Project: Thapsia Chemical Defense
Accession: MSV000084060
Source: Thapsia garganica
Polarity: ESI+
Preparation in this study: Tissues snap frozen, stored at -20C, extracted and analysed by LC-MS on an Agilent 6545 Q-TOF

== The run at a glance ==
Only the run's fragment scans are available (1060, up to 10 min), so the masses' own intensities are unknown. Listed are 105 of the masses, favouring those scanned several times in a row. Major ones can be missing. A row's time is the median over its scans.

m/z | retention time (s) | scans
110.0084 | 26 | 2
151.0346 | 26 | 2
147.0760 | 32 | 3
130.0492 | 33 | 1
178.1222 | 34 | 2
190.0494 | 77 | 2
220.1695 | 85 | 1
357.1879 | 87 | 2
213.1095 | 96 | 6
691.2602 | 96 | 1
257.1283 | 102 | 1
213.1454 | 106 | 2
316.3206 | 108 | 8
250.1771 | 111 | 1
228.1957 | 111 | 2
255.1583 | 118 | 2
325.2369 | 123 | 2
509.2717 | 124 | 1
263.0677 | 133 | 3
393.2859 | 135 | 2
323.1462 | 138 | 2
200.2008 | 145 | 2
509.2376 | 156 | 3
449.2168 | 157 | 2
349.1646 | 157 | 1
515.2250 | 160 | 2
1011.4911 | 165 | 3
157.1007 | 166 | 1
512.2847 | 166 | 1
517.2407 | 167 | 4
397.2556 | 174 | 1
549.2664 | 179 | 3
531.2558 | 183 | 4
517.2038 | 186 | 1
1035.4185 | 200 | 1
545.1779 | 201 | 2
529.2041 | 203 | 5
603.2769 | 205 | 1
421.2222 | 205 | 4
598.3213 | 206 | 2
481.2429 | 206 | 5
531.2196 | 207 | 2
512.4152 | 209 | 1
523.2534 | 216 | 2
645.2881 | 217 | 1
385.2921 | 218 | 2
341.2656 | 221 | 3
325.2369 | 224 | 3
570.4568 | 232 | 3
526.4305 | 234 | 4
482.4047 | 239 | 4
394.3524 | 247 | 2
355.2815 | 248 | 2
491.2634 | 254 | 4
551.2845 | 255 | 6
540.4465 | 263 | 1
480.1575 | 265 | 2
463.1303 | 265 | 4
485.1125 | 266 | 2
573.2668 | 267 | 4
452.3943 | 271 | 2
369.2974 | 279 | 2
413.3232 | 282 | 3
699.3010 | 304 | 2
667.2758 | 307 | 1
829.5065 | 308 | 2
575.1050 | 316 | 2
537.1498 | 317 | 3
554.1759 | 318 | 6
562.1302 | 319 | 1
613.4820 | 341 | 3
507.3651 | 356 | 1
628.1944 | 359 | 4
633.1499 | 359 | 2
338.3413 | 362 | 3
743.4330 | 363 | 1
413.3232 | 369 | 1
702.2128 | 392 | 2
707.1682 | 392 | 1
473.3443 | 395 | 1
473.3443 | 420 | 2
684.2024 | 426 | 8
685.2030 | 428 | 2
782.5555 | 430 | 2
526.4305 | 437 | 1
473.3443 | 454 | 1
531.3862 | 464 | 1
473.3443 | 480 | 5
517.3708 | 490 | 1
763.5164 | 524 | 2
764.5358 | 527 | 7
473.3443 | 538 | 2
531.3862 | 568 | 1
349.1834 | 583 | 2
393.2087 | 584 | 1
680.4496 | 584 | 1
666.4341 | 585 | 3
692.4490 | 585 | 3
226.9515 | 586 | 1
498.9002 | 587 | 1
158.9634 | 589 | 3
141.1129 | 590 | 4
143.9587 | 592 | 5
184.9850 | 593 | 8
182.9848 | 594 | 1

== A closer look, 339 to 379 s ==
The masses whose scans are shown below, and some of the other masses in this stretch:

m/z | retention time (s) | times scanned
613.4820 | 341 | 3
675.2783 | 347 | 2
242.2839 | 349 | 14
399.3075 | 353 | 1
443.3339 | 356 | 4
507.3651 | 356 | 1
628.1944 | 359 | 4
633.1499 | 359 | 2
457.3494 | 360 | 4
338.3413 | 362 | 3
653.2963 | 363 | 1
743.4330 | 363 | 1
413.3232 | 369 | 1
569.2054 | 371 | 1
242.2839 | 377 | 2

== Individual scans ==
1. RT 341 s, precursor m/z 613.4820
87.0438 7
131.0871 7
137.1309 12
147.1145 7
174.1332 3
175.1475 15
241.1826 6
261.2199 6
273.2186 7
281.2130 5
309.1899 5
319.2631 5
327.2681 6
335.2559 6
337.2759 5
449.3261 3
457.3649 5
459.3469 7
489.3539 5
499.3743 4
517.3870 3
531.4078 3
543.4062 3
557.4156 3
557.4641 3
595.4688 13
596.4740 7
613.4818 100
Ion C39H65O5+, likely [M+H]+ of C39H64O5; structure open. (p = 0.74).
Assigned peaks:
- 87.0438 = C4H7O2+
- 175.1475 = C13H19+
- 261.2199 = C18H29O+
- 273.2186 = C19H29O+
- 319.2631 = C21H35O2+
- 327.2681 = C23H35O+
- 335.2559 = C21H35O3+
- 449.3261 = C27H45O5+
- 457.3649 = C30H49O3+
- 459.3469 = C29H47O4+
- 489.3539 = C30H49O5+
- 499.3743 = C32H51O4+
- 517.3870 = C32H53O5+
- 543.4062 = C34H55O5+
- 557.4156 = C35H57O5+
- 595.4688 = C39H63O4+
- 596.4740 = C39H64O4+•
- 613.4818 = C39H65O5+ (precursor)

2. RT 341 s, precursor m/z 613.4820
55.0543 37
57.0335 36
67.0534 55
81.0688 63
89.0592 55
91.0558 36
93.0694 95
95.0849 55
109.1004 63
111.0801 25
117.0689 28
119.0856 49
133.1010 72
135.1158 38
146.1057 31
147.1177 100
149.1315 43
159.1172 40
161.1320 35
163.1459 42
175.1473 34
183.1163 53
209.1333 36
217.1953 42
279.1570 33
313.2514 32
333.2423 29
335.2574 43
The ion is C39H65O5+. (p = 0.96). Likely class: Glycerolipids.
Assigned peaks:
- 55.0543 = C4H7+
- 57.0335 = C3H5O+
- 67.0534 = C5H7+
- 81.0688 = C6H9+
- 93.0694 = C7H9+
- 95.0849 = C7H11+
- 109.1004 = C8H13+
- 111.0801 = C7H11O+
- 117.0689 = C9H9+
- 119.0856 = C9H11+
- 133.1010 = C10H13+
- 135.1158 = C10H15+
- 149.1315 = C11H17+
- 159.1172 = C12H15+
- 161.1320 = C12H17+
- 175.1473 = C13H19+
- 183.1163 = C14H15+
- 209.1333 = C16H17+
- 217.1953 = C16H25+
- 279.1570 = C16H23O4+
- 313.2514 = C22H33O+
- 333.2423 = C21H33O3+
- 335.2574 = C21H35O3+

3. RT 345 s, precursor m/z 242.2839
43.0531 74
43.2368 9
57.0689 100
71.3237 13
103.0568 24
The ion is C16H36N+. (p = 1.00). Likely class: Organonitrogen compounds.
Assigned peaks:
- 43.0531 = C3H7+
- 57.0689 = C4H9+

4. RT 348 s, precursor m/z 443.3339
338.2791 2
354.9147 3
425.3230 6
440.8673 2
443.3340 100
Ion formula probably C23H48NaO6+. (p = 0.52).
Assigned peaks:
- 425.3230 = C23H46NaO5+
- 443.3340 = C23H48NaO6+ (precursor)

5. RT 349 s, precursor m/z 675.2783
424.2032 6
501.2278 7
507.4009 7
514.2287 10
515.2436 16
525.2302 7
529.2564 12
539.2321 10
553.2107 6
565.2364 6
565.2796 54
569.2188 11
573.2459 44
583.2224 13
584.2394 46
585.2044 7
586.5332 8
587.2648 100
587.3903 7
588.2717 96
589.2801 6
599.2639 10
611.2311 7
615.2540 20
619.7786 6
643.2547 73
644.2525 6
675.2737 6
Ion C37H40N4NaO7+, likely [M+Na]+ of C37H40N4O7; structure open. This scan alone may not settle the call. (p = 0.80).
Possible structures for C37H40N4O7 [M+Na]+ (probability):
- C=Cc1c(C)c2cc3nc(c(C(=O)C(=O)OC)c4[nH]c(cc5nc(cc1[nH]2)C(C)=C5CC)c(C)c4C(=O)OC)C(CCC(=O)OC)C3C, p=0.25
- C=Cc1c(C)c2cc3nc(c4c5nc(cc6[nH]c(cc1[nH]2)c(C)c6CC)C(C)=C5C(=O)OC4(OC)C(=O)OC)C(CCC(=O)OC)C3C, p=0.11
- other, p=0.64
Assigned peaks:
- 565.2364 = C31H34N4NaO5+
- 569.2188 = C35H29N4O4+
- 615.2540 = C35H36N4NaO5+
- 643.2547 = C36H36N4NaO6+
- 675.2737 = C37H40N4NaO7+ (precursor)

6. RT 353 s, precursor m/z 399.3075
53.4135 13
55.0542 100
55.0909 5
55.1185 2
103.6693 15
Ion C21H44NaO5+, likely [M+Na]+ of C21H44O5; structure open. This scan alone may not settle the call. (p = 0.72).
Possible structures for C21H44O5 [M+Na]+ (probability):
- 2-[2-[2-(2-tridecoxyethoxy)ethoxy]ethoxy]ethanol, CCCCCCCCCCCCCOCCOCCOCCOCCO, p=0.35
- other, p=0.65
Assigned peaks:
- 55.0542 = C4H7+

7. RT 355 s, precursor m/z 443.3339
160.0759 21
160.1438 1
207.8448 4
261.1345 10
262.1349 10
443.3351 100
Ion formula probably C23H48NaO6+. This scan alone may not settle the call.

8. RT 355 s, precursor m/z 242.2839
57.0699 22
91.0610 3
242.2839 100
The ion is C16H36N+. This scan alone may not settle the call. (p = 0.98).
Assigned peaks:
- 57.0699 = C4H9+
- 242.2839 = C16H36N+ (precursor)

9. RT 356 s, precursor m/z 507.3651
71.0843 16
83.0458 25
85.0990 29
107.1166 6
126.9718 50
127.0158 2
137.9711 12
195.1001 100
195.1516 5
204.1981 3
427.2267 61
Ion formula probably C28H52NaO6+. This scan alone may not settle the call.

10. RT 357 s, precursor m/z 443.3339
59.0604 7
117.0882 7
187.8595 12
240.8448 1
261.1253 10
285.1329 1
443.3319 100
Ion formula probably C23H48NaO6+. This scan alone may not settle the call.

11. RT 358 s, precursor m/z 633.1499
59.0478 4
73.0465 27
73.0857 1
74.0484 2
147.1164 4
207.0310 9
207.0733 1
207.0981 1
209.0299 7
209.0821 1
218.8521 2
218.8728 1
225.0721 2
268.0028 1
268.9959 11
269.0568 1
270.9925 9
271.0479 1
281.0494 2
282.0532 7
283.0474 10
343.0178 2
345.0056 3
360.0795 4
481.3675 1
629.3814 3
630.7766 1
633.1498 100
Fragments with one fitting formula: 147.1164 C11H15+, 59.0478 C3H7O+. No formula scored well. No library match.

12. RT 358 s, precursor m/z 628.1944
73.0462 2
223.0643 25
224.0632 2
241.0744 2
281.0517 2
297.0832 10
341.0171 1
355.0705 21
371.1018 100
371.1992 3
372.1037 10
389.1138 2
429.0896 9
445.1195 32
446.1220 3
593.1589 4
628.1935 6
Reads as siloxane background ion. (p = 0.95)

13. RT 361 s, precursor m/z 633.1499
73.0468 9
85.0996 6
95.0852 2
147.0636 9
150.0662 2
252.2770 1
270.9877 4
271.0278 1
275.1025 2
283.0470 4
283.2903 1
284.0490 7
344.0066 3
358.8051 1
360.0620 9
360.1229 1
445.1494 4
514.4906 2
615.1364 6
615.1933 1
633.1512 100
Mass differences fit H2O to 615.1364. Fragments with one fitting formula: 95.0852 C7H11+. No formula scored well. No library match.

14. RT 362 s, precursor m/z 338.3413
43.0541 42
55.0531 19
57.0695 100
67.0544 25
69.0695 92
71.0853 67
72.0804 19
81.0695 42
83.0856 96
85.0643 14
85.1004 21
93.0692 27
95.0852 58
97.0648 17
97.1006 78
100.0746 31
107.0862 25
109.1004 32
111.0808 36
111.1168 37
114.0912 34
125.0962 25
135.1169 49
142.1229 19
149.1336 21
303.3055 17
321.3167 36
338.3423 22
Ion C22H44NO+, likely [M+H]+ of C22H43NO; structure open. (p = 0.91). Likely class: Fatty Acyls.
Assigned peaks:
- 43.0541 = C3H7+
- 55.0531 = C4H7+
- 57.0695 = C4H9+
- 67.0544 = C5H7+
- 69.0695 = C5H9+
- 71.0853 = C5H11+
- 72.0804 = C4H10N+
- 81.0695 = C6H9+
- 83.0856 = C6H11+
- 85.0643 = C5H9O+
- 85.1004 = C6H13+
- 93.0692 = C7H9+
- 95.0852 = C7H11+
- 97.0648 = C6H9O+
- 97.1006 = C7H13+
- 100.0746 = C5H10NO+
- 107.0862 = C8H11+
- 109.1004 = C8H13+
- 111.0808 = C7H11O+
- 111.1168 = C8H15+
- 114.0912 = C6H12NO+
- 125.0962 = C8H13O+
- 135.1169 = C10H15+
- 142.1229 = C8H16NO+
- 303.3055 = C22H39+
- 321.3167 = C22H41O+
- 338.3423 = C22H44NO+ (precursor)

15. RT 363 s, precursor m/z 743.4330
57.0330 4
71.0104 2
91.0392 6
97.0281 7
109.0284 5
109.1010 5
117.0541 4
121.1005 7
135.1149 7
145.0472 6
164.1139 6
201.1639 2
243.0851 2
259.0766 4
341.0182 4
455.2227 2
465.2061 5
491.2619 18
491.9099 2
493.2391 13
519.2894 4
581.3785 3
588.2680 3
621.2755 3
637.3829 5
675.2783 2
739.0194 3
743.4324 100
Mass differences fit C6H10O5 to 581.3785. Fragments with one fitting formula: 121.1005 C9H13+, 117.0541 C5H9O3+, 109.1010 C8H13+, 91.0392 C3H7O3+, 57.0330 C3H5O+. No formula scored well. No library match.

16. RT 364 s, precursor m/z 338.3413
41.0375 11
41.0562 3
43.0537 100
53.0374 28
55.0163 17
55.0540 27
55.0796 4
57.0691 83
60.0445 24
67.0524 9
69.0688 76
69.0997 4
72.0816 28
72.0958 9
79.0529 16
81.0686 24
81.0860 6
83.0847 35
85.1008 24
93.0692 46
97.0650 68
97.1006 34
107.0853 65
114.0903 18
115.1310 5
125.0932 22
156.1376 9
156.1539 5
Ion C22H44NO+, likely [M+H]+ of C22H43NO; structure open. (p = 0.87). Likely class: Fatty Acyls.
Assigned peaks:
- 41.0375 = C3H5+
- 43.0537 = C3H7+
- 53.0374 = C4H5+
- 55.0540 = C4H7+
- 57.0691 = C4H9+
- 60.0445 = C2H6NO+
- 69.0688 = C5H9+
- 72.0816 = C4H10N+
- 79.0529 = C6H7+
- 81.0686 = C6H9+
- 83.0847 = C6H11+
- 85.1008 = C6H13+
- 93.0692 = C7H9+
- 97.0650 = C6H9O+
- 97.1006 = C7H13+
- 107.0853 = C8H11+
- 114.0903 = C6H12NO+
- 156.1376 = C9H18NO+

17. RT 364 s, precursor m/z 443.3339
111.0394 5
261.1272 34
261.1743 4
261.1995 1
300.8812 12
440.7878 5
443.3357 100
Ion formula probably C23H48NaO6+. This scan alone may not settle the call.

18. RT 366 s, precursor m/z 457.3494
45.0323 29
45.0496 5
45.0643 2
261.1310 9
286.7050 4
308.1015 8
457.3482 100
Tentatively CCCCCCCCCCCCCCOCCOCCOCCOCCOCCO or a related isomer (C24H50O6, [M+Na]+). This scan alone may not settle the call. (p = 0.63).
Assigned peaks:
- 45.0323 = C2H5O+
- 261.1310 = C10H22NaO6+
- 457.3482 = C24H50NaO6+ (precursor)

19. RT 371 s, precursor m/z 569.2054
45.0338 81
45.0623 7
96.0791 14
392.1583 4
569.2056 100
[M+H]+ of C30H33ClN2O7; best candidate, uncertain: CCC(=O)c1ccc(Cl)cc1-c1cc(=O)n(C(CCOC(C)(C)C)C(=O)Nc2ccc(C(=O)O)cc2)cc1OC. This scan alone may not settle the call. (p = 0.66).
Possible structures for C30H33ClN2O7 [M+H]+ (probability):
- CCC(=O)c1ccc(Cl)cc1-c1cc(=O)n(C(CCOC(C)(C)C)C(=O)Nc2ccc(C(=O)O)cc2)cc1OC, p=0.66
- other, p=0.34
Assigned peaks:
- 45.0338 = C2H5O+
- 569.2056 = C30H34ClN2O7+ (precursor)

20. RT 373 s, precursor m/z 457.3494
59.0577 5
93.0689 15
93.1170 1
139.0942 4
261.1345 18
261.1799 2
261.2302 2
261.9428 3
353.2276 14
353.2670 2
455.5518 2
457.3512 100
Ion formula probably C24H50NaO6+. This scan alone may not settle the call.

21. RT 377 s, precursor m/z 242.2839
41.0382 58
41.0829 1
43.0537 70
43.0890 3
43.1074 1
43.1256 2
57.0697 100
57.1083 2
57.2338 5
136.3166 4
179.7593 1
The ion is C16H36N+. (p = 1.00). Likely class: Organonitrogen compounds.
Assigned peaks:
- 41.0382 = C3H5+
- 43.0537 = C3H7+
- 57.0697 = C4H9+

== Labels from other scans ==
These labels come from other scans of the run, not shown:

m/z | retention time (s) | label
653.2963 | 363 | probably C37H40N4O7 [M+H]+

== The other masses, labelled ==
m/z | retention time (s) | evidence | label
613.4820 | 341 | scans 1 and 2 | probably C39H64O5 [M+H]+
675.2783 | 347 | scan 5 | probably C37H40N4O7 [M+Na]+
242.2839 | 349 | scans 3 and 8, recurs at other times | C16H36N+ (perhaps background, or a peak's tail)
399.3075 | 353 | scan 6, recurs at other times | probably C21H44O5 [M+Na]+ (perhaps background, or a peak's tail)
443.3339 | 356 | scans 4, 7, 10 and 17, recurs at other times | tentatively C23H48NaO6+ (perhaps background, or a peak's tail)
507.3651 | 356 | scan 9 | tentatively C28H52NaO6+
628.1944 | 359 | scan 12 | probably a siloxane background ion
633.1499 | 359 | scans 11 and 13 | unassigned
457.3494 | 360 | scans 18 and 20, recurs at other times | tentatively CCCCCCCCCCCCCCOCCOCCOCCOCCOCCO or an isomer, C24H50O6 [M+Na]+, usually a lab contaminant (perhaps background, or a peak's tail)
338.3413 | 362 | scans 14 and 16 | probably C22H43NO [M+H]+
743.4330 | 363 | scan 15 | unassigned
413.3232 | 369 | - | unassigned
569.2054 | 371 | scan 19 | tentatively CCC(=O)c1ccc(Cl)cc1-c1cc(=O)n(C(CCOC(C)(C)C)C(=O)Nc2ccc(C(=O)O)cc2)cc1OC, C30H33ClN2O7 [M+H]+
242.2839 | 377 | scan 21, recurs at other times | C16H36N+ (perhaps background, or a peak's tail)